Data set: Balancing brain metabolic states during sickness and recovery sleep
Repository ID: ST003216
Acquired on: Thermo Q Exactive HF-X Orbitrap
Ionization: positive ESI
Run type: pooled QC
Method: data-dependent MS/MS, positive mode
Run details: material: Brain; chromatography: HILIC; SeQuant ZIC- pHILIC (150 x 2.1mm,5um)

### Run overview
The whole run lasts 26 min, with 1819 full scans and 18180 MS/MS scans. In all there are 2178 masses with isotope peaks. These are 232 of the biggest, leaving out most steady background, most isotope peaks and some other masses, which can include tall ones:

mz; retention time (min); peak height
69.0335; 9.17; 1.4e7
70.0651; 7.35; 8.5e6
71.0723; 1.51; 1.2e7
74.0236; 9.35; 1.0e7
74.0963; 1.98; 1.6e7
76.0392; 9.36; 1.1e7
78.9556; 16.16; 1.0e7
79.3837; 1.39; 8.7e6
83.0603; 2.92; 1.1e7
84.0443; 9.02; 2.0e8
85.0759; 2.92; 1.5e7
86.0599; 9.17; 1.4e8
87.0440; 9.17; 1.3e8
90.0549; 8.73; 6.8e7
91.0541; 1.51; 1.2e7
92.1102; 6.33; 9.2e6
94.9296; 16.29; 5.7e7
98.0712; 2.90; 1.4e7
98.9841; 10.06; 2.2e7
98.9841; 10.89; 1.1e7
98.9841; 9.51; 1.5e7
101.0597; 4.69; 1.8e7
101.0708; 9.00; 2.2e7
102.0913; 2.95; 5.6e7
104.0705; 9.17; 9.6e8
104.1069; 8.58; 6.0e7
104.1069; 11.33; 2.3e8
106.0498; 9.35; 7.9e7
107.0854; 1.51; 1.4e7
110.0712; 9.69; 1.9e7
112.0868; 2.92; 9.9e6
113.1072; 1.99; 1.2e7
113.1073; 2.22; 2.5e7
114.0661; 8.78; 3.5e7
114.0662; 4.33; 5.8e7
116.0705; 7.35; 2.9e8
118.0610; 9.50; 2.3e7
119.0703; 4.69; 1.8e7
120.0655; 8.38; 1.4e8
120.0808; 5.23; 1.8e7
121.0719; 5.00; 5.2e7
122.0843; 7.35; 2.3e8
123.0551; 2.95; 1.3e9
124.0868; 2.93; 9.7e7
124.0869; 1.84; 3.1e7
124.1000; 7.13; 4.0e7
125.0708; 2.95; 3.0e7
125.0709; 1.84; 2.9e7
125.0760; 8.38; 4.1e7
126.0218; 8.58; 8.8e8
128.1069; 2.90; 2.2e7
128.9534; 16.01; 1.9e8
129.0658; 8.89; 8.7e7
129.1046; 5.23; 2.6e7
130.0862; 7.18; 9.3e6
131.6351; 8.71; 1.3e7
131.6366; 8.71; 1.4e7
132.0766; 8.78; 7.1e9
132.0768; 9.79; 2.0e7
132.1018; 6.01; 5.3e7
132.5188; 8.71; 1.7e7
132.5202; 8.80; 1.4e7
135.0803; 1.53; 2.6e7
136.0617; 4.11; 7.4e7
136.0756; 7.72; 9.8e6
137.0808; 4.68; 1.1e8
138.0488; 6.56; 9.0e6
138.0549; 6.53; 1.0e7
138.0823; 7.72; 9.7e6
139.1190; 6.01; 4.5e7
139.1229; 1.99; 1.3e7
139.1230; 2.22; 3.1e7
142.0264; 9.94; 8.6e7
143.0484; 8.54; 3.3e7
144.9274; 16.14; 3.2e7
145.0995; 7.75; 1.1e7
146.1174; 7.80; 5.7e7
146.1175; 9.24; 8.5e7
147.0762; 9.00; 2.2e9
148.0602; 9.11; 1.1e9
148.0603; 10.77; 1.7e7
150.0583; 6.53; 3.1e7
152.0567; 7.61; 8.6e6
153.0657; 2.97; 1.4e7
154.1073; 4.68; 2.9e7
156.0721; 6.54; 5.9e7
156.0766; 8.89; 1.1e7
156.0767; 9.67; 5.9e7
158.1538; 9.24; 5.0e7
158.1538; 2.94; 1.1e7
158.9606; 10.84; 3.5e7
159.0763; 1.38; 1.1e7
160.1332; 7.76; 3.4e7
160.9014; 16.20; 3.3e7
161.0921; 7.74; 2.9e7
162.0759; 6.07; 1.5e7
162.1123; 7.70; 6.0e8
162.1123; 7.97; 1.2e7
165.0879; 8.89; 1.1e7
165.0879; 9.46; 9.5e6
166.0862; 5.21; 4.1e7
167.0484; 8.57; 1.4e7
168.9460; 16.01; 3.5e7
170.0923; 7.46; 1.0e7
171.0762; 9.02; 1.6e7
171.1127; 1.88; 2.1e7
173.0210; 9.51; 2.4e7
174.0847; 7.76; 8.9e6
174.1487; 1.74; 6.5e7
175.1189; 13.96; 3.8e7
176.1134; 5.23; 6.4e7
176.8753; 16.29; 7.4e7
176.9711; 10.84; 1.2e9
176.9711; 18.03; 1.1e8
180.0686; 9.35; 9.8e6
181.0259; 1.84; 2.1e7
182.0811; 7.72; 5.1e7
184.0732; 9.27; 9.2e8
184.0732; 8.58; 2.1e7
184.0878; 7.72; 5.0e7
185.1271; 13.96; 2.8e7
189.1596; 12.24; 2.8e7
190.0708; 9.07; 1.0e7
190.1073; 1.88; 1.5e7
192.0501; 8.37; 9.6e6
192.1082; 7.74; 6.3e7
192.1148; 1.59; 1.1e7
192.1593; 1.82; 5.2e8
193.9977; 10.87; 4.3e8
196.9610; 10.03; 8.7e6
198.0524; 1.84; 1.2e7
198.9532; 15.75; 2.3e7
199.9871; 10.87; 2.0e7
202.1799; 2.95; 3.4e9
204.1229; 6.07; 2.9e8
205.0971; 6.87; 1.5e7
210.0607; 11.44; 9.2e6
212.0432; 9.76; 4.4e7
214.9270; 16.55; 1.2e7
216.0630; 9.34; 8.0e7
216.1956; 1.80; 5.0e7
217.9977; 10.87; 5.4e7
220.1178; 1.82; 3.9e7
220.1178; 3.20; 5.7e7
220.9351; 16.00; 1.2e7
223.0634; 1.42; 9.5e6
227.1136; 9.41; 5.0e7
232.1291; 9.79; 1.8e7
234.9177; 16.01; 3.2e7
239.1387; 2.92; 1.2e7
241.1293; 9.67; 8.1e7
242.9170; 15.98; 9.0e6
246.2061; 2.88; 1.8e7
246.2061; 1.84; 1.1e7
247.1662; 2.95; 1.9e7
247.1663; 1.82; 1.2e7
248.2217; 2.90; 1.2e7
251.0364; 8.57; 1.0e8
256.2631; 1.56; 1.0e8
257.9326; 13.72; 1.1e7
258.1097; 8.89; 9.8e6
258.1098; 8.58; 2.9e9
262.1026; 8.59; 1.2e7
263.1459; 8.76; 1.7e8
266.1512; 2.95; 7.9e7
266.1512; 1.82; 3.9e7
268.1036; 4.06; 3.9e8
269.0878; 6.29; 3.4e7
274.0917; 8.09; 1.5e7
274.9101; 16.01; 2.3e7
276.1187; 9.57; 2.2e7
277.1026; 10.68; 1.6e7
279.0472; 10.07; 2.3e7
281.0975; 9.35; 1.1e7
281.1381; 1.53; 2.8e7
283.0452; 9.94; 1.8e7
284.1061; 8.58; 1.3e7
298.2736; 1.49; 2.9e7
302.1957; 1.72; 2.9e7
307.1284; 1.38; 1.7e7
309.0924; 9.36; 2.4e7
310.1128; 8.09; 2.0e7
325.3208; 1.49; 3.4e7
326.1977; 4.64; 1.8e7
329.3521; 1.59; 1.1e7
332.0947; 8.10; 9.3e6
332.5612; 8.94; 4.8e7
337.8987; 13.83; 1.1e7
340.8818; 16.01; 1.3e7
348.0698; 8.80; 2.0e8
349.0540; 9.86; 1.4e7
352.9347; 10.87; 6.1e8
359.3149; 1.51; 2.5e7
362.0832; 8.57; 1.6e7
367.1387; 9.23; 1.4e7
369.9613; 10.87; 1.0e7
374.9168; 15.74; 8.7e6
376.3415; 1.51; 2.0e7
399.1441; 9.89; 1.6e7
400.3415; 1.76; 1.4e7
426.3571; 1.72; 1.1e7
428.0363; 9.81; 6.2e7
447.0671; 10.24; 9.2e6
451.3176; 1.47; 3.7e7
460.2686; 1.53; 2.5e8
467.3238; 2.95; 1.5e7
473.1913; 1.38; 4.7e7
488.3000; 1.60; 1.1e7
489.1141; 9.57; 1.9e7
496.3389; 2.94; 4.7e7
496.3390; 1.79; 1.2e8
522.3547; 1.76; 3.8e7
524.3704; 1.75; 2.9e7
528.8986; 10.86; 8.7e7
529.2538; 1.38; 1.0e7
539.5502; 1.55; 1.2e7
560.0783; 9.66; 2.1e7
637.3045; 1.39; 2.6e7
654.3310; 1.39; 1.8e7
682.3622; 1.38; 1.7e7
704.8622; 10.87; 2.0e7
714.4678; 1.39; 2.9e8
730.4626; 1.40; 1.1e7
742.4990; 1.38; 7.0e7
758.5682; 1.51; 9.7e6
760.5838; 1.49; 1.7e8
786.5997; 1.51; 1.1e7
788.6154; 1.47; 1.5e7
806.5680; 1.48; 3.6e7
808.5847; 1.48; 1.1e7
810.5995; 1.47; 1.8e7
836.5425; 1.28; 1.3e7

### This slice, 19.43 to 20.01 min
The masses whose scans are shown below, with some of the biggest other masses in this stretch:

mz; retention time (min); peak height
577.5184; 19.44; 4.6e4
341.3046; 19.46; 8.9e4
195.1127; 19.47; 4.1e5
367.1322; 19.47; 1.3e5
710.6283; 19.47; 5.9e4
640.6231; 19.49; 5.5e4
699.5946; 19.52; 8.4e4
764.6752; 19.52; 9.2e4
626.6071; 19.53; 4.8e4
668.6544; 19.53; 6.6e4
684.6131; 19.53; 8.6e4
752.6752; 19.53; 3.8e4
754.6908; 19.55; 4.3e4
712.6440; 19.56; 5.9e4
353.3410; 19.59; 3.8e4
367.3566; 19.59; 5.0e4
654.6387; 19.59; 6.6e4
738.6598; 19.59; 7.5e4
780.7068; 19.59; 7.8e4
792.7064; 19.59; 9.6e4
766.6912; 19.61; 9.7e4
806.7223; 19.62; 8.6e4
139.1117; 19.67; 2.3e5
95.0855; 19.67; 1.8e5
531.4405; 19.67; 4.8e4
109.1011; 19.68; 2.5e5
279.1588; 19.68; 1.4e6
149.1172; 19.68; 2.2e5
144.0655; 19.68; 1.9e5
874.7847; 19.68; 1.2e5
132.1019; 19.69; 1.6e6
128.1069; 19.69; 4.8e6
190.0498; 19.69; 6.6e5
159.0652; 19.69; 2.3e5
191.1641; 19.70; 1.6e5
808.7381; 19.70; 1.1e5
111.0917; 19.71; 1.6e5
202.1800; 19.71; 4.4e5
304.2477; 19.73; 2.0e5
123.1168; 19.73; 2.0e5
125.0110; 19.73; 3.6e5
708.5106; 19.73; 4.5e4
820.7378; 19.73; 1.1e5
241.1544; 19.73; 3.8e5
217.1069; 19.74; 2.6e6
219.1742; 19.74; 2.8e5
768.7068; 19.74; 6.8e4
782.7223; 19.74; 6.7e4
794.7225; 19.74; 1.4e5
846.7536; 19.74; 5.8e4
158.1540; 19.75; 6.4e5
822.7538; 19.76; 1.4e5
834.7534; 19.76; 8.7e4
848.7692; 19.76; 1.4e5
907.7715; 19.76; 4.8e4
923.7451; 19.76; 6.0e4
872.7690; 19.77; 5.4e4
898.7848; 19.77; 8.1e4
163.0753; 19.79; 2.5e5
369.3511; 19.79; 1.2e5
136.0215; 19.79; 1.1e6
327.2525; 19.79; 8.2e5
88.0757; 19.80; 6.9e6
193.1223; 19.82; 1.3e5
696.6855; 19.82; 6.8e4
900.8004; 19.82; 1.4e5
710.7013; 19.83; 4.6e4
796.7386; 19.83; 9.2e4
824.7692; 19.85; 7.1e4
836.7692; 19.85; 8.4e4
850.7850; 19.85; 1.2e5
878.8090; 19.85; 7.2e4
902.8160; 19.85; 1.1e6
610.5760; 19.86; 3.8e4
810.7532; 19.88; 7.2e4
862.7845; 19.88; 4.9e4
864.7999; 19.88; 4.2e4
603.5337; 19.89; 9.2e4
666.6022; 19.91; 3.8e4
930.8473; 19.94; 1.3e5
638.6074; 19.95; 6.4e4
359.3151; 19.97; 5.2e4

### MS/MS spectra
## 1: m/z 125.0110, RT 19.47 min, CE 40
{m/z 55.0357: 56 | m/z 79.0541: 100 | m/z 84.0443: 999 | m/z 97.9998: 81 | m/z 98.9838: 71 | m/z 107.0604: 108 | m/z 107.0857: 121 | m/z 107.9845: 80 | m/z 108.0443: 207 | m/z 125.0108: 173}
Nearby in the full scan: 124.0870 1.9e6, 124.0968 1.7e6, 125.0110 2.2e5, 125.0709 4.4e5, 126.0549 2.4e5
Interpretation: No confident formula. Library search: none. The spectrum may be mixed.

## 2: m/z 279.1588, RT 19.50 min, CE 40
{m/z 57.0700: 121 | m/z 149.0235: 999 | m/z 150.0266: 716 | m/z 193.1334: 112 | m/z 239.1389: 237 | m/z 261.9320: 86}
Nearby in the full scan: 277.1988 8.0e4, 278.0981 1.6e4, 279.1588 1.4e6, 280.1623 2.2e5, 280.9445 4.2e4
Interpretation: [M+H]+ of C16H22O4; a weak lead is Dibutyl phthalate, CCCCOC(=O)c1ccccc1C(=O)OCCCC or something close to it. Class: Benzene and substituted derivatives.
Peak formulas, by exact mass: 57.0700: C4H9+; 149.0235: C8H5O3+

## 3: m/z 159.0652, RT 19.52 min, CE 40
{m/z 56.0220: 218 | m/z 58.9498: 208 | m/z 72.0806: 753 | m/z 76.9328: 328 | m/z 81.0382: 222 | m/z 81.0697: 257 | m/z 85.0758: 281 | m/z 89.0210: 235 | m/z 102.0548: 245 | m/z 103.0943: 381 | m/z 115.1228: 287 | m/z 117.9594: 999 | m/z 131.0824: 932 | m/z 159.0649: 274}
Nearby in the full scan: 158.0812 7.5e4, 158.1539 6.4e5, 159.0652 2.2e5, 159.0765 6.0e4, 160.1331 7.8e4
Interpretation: Tentative composition C7H11O4+. A better scan would help confirm this. The spectrum may be mixed.

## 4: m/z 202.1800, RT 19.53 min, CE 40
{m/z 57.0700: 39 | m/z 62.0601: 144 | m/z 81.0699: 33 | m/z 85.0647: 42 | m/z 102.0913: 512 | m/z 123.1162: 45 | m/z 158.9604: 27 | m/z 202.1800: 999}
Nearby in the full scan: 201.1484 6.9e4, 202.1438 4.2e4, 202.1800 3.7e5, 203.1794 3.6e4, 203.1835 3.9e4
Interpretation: [M+H]+ of C11H23NO2; a weak lead is 4-Hydroxy-1-(2-hydroxyethyl)-2,2,6,6-tetramethylpiperidine, CC1(C)CC(O)CC(C)(C)N1CCO or something close to it. Class: Piperidines.
Peak formulas, by exact mass: 57.0700: C4H9+; 62.0601: C2H8NO+; 81.0699: C6H9+; 85.0647: C5H9O+; 102.0913: C5H12NO+; 123.1162: C9H15+; 202.1800: C11H24NO2+ (precursor)
Structure candidates for C11H23NO2 [M+H]+, most likely first: 4-Hydroxy-1-(2-hydroxyethyl)-2,2,6,6-tetramethylpiperidine, CC1(C)CC(O)CC(C)(C)N1CCO, p=0.39; 1-(2-hydroxyethyl)-2,2,5,6-tetramethylpiperidin-4-ol, CC1C(O)CC(C)(C)N(CCO)C1C, p=0.04; 1-(2-hydroxyethyl)-2,2,5,5-tetramethylpiperidin-4-ol, CC1(C)CN(CCO)C(C)(C)CC1O, p=0.04; none of these, p=0.53

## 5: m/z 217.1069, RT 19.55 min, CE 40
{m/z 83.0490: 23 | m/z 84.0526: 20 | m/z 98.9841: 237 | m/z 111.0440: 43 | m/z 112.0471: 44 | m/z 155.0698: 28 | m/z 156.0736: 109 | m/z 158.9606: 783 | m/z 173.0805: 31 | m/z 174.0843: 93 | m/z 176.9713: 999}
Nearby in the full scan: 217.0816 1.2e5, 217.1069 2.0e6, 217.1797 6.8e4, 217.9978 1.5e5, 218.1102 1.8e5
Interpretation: Composition C10H17O5+; not identified further. Another ion of the same compound would help confirm this. Much of the strong signal is not assigned to this ion.

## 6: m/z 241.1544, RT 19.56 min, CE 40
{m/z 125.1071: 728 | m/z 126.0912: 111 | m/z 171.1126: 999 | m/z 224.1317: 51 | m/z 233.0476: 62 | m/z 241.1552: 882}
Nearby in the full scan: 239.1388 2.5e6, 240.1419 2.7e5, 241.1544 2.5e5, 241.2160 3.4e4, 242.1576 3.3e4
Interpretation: Composition C12H21N2O3+; not identified further.
Peak formulas, by exact mass: 125.1071: C7H13N2+; 126.0912: C7H12NO+; 171.1126: C8H15N2O2+ (C4H6O lost); 241.1552: C12H21N2O3+ (precursor)

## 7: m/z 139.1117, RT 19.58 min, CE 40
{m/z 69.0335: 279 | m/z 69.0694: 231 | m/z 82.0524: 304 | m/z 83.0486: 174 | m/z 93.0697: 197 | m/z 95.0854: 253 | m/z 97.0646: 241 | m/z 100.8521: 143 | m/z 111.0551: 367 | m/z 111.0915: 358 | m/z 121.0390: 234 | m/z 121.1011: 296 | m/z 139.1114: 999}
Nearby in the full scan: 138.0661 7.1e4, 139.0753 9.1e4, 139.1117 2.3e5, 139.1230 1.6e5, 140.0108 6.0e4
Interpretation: Composition C9H15O+; not identified further. The spectrum may be mixed.
Peak formulas, by exact mass: 69.0335: C4H5O+ (C5H10 lost); 69.0694: C5H9+ (C4H6O lost); 83.0486: C5H7O+ (C4H8 lost); 93.0697: C7H9+ (C2H6O lost); 95.0854: C7H11+ (C2H4O lost); 97.0646: C6H9O+ (C3H6 lost); 121.1011: C9H13+ (H2O lost); 139.1114: C9H15O+ (precursor)
Structure candidates for C9H14O [M+H]+, most likely first: Isophorone, CC1=CC(=O)CC(C)(C)C1, p=0.19; none of these, p=0.81

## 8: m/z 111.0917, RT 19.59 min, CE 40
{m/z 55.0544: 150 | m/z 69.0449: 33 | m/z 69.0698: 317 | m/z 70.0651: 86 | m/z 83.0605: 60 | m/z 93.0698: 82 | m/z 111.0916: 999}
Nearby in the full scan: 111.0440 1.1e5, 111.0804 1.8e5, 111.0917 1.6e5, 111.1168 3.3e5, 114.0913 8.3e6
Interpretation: Composition C6H11N2+; not identified further.
Peak formulas, by exact mass: 55.0544: C4H7+ (C2H4N2 lost); 69.0449: C3H5N2+ (C3H6 lost); 69.0698: C5H9+ (CH2N2 lost); 70.0651: C4H8N+ (C2H3N lost); 83.0605: C4H7N2+ (C2H4 lost); 111.0916: C6H11N2+ (precursor)

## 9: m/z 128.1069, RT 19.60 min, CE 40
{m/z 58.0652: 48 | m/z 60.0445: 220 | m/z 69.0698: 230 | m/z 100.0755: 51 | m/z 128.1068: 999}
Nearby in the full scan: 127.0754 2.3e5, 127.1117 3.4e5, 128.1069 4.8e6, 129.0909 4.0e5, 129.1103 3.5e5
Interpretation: Composition C7H14NO+; not identified further.
Peak formulas, by exact mass: 58.0652: C3H8N+ (C4H6O lost); 60.0445: C2H6NO+ (C5H8 lost); 69.0698: C5H9+ (C2H5NO lost); 100.0755: C5H10NO+ (C2H4 lost); 128.1068: C7H14NO+ (precursor)
Structure candidates for C7H13NO [M+H]+, most likely first: N-cyclopentylacetamide, CC(=O)NC1CCCC1, p=0.09; 2,4,4-trimethyl-5,6-dihydro-1,3-oxazine, CC1=NC(C)(C)CCO1, p=0.04; none of these, p=0.87

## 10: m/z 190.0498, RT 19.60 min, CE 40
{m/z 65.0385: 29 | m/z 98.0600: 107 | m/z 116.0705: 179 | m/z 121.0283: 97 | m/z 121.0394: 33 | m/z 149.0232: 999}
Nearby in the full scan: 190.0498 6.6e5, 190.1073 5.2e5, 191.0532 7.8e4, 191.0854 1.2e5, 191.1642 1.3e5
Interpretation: Tentative composition C10H8NO3+.
Peak formulas, by exact mass: 121.0283: C7H5O2+ (C3H3NO lost); 149.0232: C8H5O3+ (C2H3N lost)

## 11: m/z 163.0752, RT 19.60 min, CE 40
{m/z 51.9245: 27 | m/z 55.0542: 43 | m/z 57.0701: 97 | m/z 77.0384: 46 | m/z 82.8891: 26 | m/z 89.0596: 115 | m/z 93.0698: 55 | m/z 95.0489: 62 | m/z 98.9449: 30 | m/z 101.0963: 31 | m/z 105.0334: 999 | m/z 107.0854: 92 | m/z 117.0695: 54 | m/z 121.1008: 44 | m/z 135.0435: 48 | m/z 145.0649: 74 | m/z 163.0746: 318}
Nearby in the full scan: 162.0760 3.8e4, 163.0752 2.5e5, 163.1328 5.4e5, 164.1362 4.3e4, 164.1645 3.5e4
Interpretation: Composition C10H11O2+; not identified further.
Peak formulas, by exact mass: 55.0542: C4H7+; 77.0384: C6H5+ (C4H6O2 lost); 93.0698: C7H9+ (C3H2O2 lost); 95.0489: C6H7O+ (C4H4O lost); 105.0334: C7H5O+ (C3H6O lost); 107.0854: C8H11+ (C2O2 lost); 117.0695: C9H9+ (CH2O2 lost); 135.0435: C8H7O2+ (C2H4 lost); 145.0649: C10H9O+ (H2O lost); 163.0746: C10H11O2+ (precursor)
Structure candidates for C10H10O2 [M+H]+, most likely first: Allyl benzoate, C=CCOC(=O)c1ccccc1, p=0.20; Benzoylacetone, CC(=O)CC(=O)c1ccccc1, p=0.10; cyclopropyl benzoate, O=C(OC1CC1)c1ccccc1, p=0.06; none of these, p=0.64

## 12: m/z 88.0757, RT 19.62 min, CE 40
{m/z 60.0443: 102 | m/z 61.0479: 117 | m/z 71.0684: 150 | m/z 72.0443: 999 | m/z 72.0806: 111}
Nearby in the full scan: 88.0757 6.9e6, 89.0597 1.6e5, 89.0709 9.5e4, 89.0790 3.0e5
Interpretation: Ion C4H10NO+, likely [M+H]+ of C4H9NO; structure open.
Peak formulas, by exact mass: 60.0443: C2H6NO+ (C2H4 lost); 72.0443: C3H6NO+ (CH4 lost)
Structure candidates for C4H9NO [M+H]+, most likely first: Dimethylacetamide, CC(=O)N(C)C, p=0.29; Isobutyramide, CC(C)C(N)=O, p=0.17; 1-nitrosobutane, CCCCN=O, p=0.09; Butyramide, CCCC(N)=O, p=0.05; none of these, p=0.40

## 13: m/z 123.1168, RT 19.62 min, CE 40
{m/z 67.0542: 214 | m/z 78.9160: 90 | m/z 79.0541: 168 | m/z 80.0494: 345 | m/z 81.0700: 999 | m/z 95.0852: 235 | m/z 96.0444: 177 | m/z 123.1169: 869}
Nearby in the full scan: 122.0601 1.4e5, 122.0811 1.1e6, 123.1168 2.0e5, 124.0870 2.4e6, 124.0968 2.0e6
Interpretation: Composition C9H15+; not identified further.
Peak formulas, by exact mass: 67.0542: C5H7+ (C4H8 lost); 79.0541: C6H7+ (C3H8 lost); 81.0700: C6H9+ (C3H6 lost); 95.0852: C7H11+ (C2H4 lost); 123.1169: C9H15+ (precursor)

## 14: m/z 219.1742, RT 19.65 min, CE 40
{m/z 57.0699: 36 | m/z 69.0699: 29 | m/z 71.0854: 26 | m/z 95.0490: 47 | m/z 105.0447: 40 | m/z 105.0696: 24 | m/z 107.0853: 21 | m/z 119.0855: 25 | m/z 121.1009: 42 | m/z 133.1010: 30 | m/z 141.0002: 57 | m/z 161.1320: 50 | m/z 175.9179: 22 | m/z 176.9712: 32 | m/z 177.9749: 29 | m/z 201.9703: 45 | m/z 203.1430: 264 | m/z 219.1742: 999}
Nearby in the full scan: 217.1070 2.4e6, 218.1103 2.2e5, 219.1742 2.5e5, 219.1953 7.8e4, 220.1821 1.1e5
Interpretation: Composition C15H23O+; not identified further.
Peak formulas, by exact mass: 57.0699: C4H9+; 69.0699: C5H9+; 71.0854: C5H11+; 95.0490: C6H7O+; 105.0696: C8H9+; 107.0853: C8H11+; 119.0855: C9H11+; 121.1009: C9H13+ (C6H10O lost); 133.1010: C10H13+ (C5H10O lost); 161.1320: C12H17+ (C3H6O lost); 203.1430: C14H19O+ (CH4 lost); 219.1742: C15H23O+ (precursor)

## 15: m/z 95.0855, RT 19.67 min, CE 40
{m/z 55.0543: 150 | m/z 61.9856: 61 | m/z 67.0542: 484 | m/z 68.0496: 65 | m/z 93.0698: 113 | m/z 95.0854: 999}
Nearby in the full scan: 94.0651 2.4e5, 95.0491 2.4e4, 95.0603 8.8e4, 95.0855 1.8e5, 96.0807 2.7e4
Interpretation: Composition C7H11+; not identified further.
Peak formulas, by exact mass: 55.0543: C4H7+ (C3H4 lost); 67.0542: C5H7+ (C2H4 lost); 95.0854: C7H11+ (precursor)

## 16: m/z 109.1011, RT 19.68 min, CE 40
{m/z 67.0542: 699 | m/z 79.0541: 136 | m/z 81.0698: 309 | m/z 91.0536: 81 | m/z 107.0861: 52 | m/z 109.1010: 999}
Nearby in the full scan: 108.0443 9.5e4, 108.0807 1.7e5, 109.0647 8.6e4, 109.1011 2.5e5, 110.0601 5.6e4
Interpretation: Composition C8H13+; not identified further.
Peak formulas, by exact mass: 67.0542: C5H7+ (C3H6 lost); 79.0541: C6H7+ (C2H6 lost); 81.0698: C6H9+ (C2H4 lost); 109.1010: C8H13+ (precursor)

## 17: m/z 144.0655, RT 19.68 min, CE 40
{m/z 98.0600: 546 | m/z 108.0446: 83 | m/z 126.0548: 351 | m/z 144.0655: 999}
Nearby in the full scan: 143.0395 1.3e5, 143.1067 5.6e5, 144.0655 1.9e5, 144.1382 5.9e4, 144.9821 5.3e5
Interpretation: Composition C6H10NO3+; not identified further.
Peak formulas, by exact mass: 98.0600: C5H8NO+ (CH2O2 lost); 108.0446: C6H6NO+ (2 H2O lost); 126.0548: C6H8NO2+ (H2O lost); 144.0655: C6H10NO3+ (precursor)

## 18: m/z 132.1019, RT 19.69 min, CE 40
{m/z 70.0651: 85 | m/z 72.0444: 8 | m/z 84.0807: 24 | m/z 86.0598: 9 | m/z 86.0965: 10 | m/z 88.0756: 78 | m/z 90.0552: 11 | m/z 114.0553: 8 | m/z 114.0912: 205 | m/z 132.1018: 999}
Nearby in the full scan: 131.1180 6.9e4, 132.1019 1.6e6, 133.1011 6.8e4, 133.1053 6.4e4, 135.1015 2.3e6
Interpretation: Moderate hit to 4-(2-Hydroxyethyl)morpholine, OCCN1CCOCC1; C6H13NO2 as [M+H]+. The formula is firmer than the structure.
Peak formulas, by exact mass: 70.0651: C4H8N+ (C2H6O2 lost); 84.0807: C5H10N+ (CH4O2 lost); 86.0965: C5H12N+ (CH2O2 lost); 88.0756: C4H10NO+ (C2H4O lost); 114.0912: C6H12NO+ (H2O lost); 132.1018: C6H14NO2+ (precursor)

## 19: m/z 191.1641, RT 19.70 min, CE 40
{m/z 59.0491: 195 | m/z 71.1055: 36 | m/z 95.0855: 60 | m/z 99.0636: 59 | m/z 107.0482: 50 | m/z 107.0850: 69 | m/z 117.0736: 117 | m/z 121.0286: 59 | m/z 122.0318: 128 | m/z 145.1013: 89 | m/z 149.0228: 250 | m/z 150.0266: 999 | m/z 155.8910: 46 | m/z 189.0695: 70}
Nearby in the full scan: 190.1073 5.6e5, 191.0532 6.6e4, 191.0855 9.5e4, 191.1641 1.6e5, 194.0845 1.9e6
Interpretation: Tentative composition C10H23O3+. This spectrum alone may not be enough to confirm it. The spectrum may be mixed.

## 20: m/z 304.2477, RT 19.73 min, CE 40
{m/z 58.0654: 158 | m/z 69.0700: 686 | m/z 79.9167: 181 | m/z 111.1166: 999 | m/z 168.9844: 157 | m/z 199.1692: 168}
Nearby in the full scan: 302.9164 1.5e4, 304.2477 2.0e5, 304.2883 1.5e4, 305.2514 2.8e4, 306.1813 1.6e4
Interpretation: [M+NH4]+ of C16H30O4; probably 2,2,4-Trimethyl-1,3-pentadienol diisobutyrate, CC(C)C(=O)OCC(C)(C)C(OC(=O)C(C)C)C(C)C or a near isomer.
Peak formulas, by exact mass: 69.0700: C5H9+; 111.1166: C8H15+; 199.1692: C12H23O2+
Structure candidates for C16H30O4 [M+NH4]+, most likely first: 2,2,4-Trimethyl-1,3-pentadienol diisobutyrate, CC(C)C(=O)OCC(C)(C)C(OC(=O)C(C)C)C(C)C, p=0.44; none of these, p=0.56

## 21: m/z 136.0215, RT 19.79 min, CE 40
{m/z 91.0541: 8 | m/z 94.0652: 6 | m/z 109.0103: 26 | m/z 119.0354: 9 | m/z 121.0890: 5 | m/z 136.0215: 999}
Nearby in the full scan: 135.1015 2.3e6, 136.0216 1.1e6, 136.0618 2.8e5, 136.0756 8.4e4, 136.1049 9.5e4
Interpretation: Tentative composition C7H6NS+.

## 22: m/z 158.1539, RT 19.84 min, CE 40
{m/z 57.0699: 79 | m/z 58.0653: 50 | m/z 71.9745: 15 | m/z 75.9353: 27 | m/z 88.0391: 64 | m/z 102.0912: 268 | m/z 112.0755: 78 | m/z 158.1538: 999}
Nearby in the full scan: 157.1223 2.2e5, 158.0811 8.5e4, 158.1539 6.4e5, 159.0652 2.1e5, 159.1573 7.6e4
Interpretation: Ion C9H20NO+, likely [M+H]+ of C9H19NO; structure open.
Peak formulas, by exact mass: 57.0699: C4H9+; 58.0653: C3H8N+; 102.0912: C5H12NO+ (C4H8 lost); 158.1538: C9H20NO+ (precursor)

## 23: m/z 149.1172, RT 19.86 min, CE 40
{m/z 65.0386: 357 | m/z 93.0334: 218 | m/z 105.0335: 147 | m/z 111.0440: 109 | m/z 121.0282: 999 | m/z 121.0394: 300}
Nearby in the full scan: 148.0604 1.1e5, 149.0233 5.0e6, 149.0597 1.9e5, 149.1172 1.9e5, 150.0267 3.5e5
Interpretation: Tentative composition C7H17O3+. The spectrum may be mixed.

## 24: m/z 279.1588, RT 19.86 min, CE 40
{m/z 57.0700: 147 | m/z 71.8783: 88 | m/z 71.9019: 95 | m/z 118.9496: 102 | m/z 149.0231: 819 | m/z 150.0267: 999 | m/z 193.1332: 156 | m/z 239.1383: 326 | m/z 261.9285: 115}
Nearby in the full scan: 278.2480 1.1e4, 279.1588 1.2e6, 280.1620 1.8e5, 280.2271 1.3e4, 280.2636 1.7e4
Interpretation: Composition C16H23O4+; not identified further. Much of the strong signal is not assigned to this ion.

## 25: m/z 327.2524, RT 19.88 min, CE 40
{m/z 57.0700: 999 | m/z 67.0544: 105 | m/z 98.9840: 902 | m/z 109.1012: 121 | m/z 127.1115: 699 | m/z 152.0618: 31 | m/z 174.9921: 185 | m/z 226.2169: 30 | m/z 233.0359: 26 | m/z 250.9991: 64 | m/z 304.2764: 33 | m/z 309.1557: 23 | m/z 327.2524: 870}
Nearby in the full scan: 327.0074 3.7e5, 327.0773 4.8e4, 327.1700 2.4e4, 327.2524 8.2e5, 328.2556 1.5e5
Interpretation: Composition C19H35O4+; not identified further. May be an in-source fragment.
Peak formulas, by exact mass: 57.0700: C4H9+; 67.0544: C5H7+; 109.1012: C8H13+; 127.1115: C8H15O+; 327.2524: C19H35O4+ (precursor)

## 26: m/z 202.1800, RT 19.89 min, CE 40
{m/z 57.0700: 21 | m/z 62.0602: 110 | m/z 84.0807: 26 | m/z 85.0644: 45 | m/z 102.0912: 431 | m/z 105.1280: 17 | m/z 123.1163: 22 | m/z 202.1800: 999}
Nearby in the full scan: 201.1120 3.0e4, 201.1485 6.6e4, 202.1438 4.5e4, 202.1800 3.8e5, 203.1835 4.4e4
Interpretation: Neutral formula C11H23NO2 ([M+H]+); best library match 4-Hydroxy-1-(2-hydroxyethyl)-2,2,6,6-tetramethylpiperidine, SMILES CC1(C)CC(O)CC(C)(C)N1CCO.
Peak formulas, by exact mass: 57.0700: C4H9+; 62.0602: C2H8NO+; 84.0807: C5H10N+ tetrahydropyridinium (piperidine type); 85.0644: C5H9O+; 102.0912: C5H12NO+; 123.1163: C9H15+; 202.1800: C11H24NO2+ (precursor)

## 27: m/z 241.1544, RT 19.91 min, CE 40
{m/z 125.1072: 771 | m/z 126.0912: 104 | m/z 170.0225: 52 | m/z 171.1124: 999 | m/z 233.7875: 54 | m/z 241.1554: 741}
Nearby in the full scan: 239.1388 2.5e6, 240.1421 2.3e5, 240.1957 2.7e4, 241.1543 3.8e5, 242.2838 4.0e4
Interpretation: Composition C12H21N2O3+; not identified further. Class: Carboxylic acids and derivatives.
Peak formulas, by exact mass: 125.1072: C7H13N2+; 126.0912: C7H12NO+; 171.1124: C8H15N2O2+ (C4H6O lost); 241.1554: C12H21N2O3+ (precursor)

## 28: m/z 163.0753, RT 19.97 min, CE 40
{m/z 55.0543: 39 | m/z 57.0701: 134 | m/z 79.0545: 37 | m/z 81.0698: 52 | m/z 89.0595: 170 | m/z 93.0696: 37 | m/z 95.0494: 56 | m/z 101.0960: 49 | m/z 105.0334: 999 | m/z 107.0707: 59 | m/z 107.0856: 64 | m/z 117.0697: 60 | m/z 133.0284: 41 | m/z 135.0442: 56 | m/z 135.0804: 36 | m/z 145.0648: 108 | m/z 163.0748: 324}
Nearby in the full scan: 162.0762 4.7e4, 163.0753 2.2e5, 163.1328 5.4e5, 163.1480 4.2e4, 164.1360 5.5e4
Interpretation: Composition C10H11O2+; not identified further.
Peak formulas, by exact mass: 81.0698: C6H9+ (C4H2O2 lost); 95.0494: C6H7O+ (C4H4O lost); 105.0334: C7H5O+ (C3H6O lost); 107.0856: C8H11+ (C2O2 lost); 117.0697: C9H9+ (CH2O2 lost); 133.0284: C8H5O2+ (C2H6 lost); 135.0442: C8H7O2+ (C2H4 lost); 145.0648: C10H9O+ (H2O lost); 163.0748: C10H11O2+ (precursor)
Structure candidates for C10H10O2 [M+H]+, most likely first: Benzoylacetone, CC(=O)CC(=O)c1ccccc1, p=0.28; Allyl benzoate, C=CCOC(=O)c1ccccc1, p=0.10; none of these, p=0.62

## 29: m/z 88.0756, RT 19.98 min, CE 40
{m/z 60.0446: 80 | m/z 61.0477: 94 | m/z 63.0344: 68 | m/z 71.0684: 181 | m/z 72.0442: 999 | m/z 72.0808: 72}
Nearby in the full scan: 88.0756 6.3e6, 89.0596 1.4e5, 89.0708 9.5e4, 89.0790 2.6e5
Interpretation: Ion C4H10NO+, likely [M+H]+ of C4H9NO; structure open.
Peak formulas, by exact mass: 60.0446: C2H6NO+ (C2H4 lost); 72.0442: C3H6NO+ (CH4 lost)
Structure candidates for C4H9NO [M+H]+, most likely first: Dimethylacetamide, CC(=O)N(C)C, p=0.29; Isobutyramide, CC(C)C(N)=O, p=0.17; 1-nitrosobutane, CCCCN=O, p=0.09; Butyramide, CCCC(N)=O, p=0.05; none of these, p=0.40

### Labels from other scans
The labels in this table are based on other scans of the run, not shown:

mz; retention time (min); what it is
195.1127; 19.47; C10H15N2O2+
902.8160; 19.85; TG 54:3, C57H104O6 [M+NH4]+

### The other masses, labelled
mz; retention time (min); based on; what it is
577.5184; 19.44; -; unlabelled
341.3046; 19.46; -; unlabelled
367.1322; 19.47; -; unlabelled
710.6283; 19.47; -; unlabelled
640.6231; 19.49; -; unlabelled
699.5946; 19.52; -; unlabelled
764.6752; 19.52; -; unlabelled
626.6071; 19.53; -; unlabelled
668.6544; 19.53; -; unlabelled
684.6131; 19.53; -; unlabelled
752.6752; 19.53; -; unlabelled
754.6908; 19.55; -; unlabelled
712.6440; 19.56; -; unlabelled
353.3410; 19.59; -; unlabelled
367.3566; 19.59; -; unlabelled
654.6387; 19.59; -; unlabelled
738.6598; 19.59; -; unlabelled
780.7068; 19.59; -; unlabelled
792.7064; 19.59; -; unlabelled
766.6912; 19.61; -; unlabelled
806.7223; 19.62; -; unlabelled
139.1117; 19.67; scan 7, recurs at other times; C9H15O+ (the spectrum may be mixed) (perhaps background, or a peak's tail)
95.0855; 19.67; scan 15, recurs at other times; C7H11+ (perhaps background, or a peak's tail)
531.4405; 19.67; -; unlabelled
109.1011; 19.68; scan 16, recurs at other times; C8H13+ (perhaps background, or a peak's tail)
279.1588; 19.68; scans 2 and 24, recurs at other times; tentatively Dibutyl phthalate or an isomer, C16H22O4 [M+H]+, usually a lab contaminant (perhaps background, or a peak's tail)
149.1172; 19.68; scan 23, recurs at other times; tentatively C7H17O3+ (the spectrum may be mixed) (perhaps background, or a peak's tail)
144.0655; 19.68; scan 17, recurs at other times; C6H10NO3+ (perhaps background, or a peak's tail)
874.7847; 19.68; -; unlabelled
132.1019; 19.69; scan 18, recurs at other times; tentatively 4-(2-Hydroxyethyl)morpholine or an isomer, C6H13NO2 [M+H]+, usually a lab contaminant (perhaps background, or a peak's tail)
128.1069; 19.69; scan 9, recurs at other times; C7H14NO+ (perhaps background, or a peak's tail)
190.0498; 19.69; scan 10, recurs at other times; tentatively C10H8NO3+ (perhaps background, or a peak's tail)
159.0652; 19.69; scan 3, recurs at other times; tentatively C7H11O4+ (the spectrum may be mixed) (perhaps background, or a peak's tail)
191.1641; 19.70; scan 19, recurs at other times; tentatively C10H23O3+ (the spectrum may be mixed) (perhaps background, or a peak's tail)
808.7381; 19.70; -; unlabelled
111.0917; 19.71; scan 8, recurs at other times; C6H11N2+ (perhaps background, or a peak's tail)
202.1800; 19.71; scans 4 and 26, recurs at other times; putatively 4-Hydroxy-1-(2-hydroxyethyl)-2,2,6,6-tetramethylpiperidine, C11H23NO2 [M+H]+, usually a lab contaminant (perhaps background, or a peak's tail)
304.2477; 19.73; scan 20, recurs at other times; likely 2,2,4-Trimethyl-1,3-pentadienol diisobutyrate or an isomer, C16H30O4 [M+NH4]+, usually a lab contaminant (perhaps background, or a peak's tail)
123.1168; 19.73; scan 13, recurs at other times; C9H15+ (perhaps background, or a peak's tail)
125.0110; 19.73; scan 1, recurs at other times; unlabelled (perhaps background, or a peak's tail)
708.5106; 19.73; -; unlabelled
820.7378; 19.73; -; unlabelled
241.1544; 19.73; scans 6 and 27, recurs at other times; C12H21N2O3+ (perhaps background, or a peak's tail)
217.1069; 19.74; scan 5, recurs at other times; probably C10H17O5+ (the spectrum may be mixed) (perhaps background, or a peak's tail)
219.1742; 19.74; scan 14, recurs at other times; C15H23O+ (perhaps background, or a peak's tail)
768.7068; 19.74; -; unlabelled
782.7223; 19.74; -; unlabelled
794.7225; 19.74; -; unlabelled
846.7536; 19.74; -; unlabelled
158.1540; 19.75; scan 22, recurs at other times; probably C9H19NO [M+H]+ (perhaps background, or a peak's tail)
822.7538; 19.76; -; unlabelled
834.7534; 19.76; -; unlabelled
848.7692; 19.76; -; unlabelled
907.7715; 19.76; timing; probably [M+Na]+ of the molecule that gives 902.8160 (TG 54:3)
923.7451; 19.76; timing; probably [M+K]+ of the molecule that gives 902.8160 (TG 54:3)
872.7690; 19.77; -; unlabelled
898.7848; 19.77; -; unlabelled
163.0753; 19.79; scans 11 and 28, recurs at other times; C10H11O2+ (perhaps background, or a peak's tail)
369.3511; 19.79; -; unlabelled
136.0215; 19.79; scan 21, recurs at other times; tentatively C7H6NS+ (perhaps background, or a peak's tail)
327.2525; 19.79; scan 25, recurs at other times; probably C19H35O4+ (perhaps background, or a peak's tail)
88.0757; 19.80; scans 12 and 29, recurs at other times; probably C4H9NO [M+H]+ (perhaps background, or a peak's tail)
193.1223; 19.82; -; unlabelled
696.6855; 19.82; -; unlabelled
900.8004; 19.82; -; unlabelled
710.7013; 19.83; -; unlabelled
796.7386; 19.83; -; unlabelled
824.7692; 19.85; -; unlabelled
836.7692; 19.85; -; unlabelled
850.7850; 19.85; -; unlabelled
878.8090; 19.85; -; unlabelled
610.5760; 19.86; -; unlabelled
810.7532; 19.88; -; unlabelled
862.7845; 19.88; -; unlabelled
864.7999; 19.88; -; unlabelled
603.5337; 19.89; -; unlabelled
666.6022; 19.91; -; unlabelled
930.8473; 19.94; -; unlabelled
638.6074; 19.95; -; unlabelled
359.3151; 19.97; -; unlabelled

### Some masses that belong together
- At 19.85 min, 3 masses probably come from one molecule, TG 54:3 (C57H104O6): 902.8160 [M+NH4]+, 907.7715 [M+Na]+ and 923.7451 [M+K]+.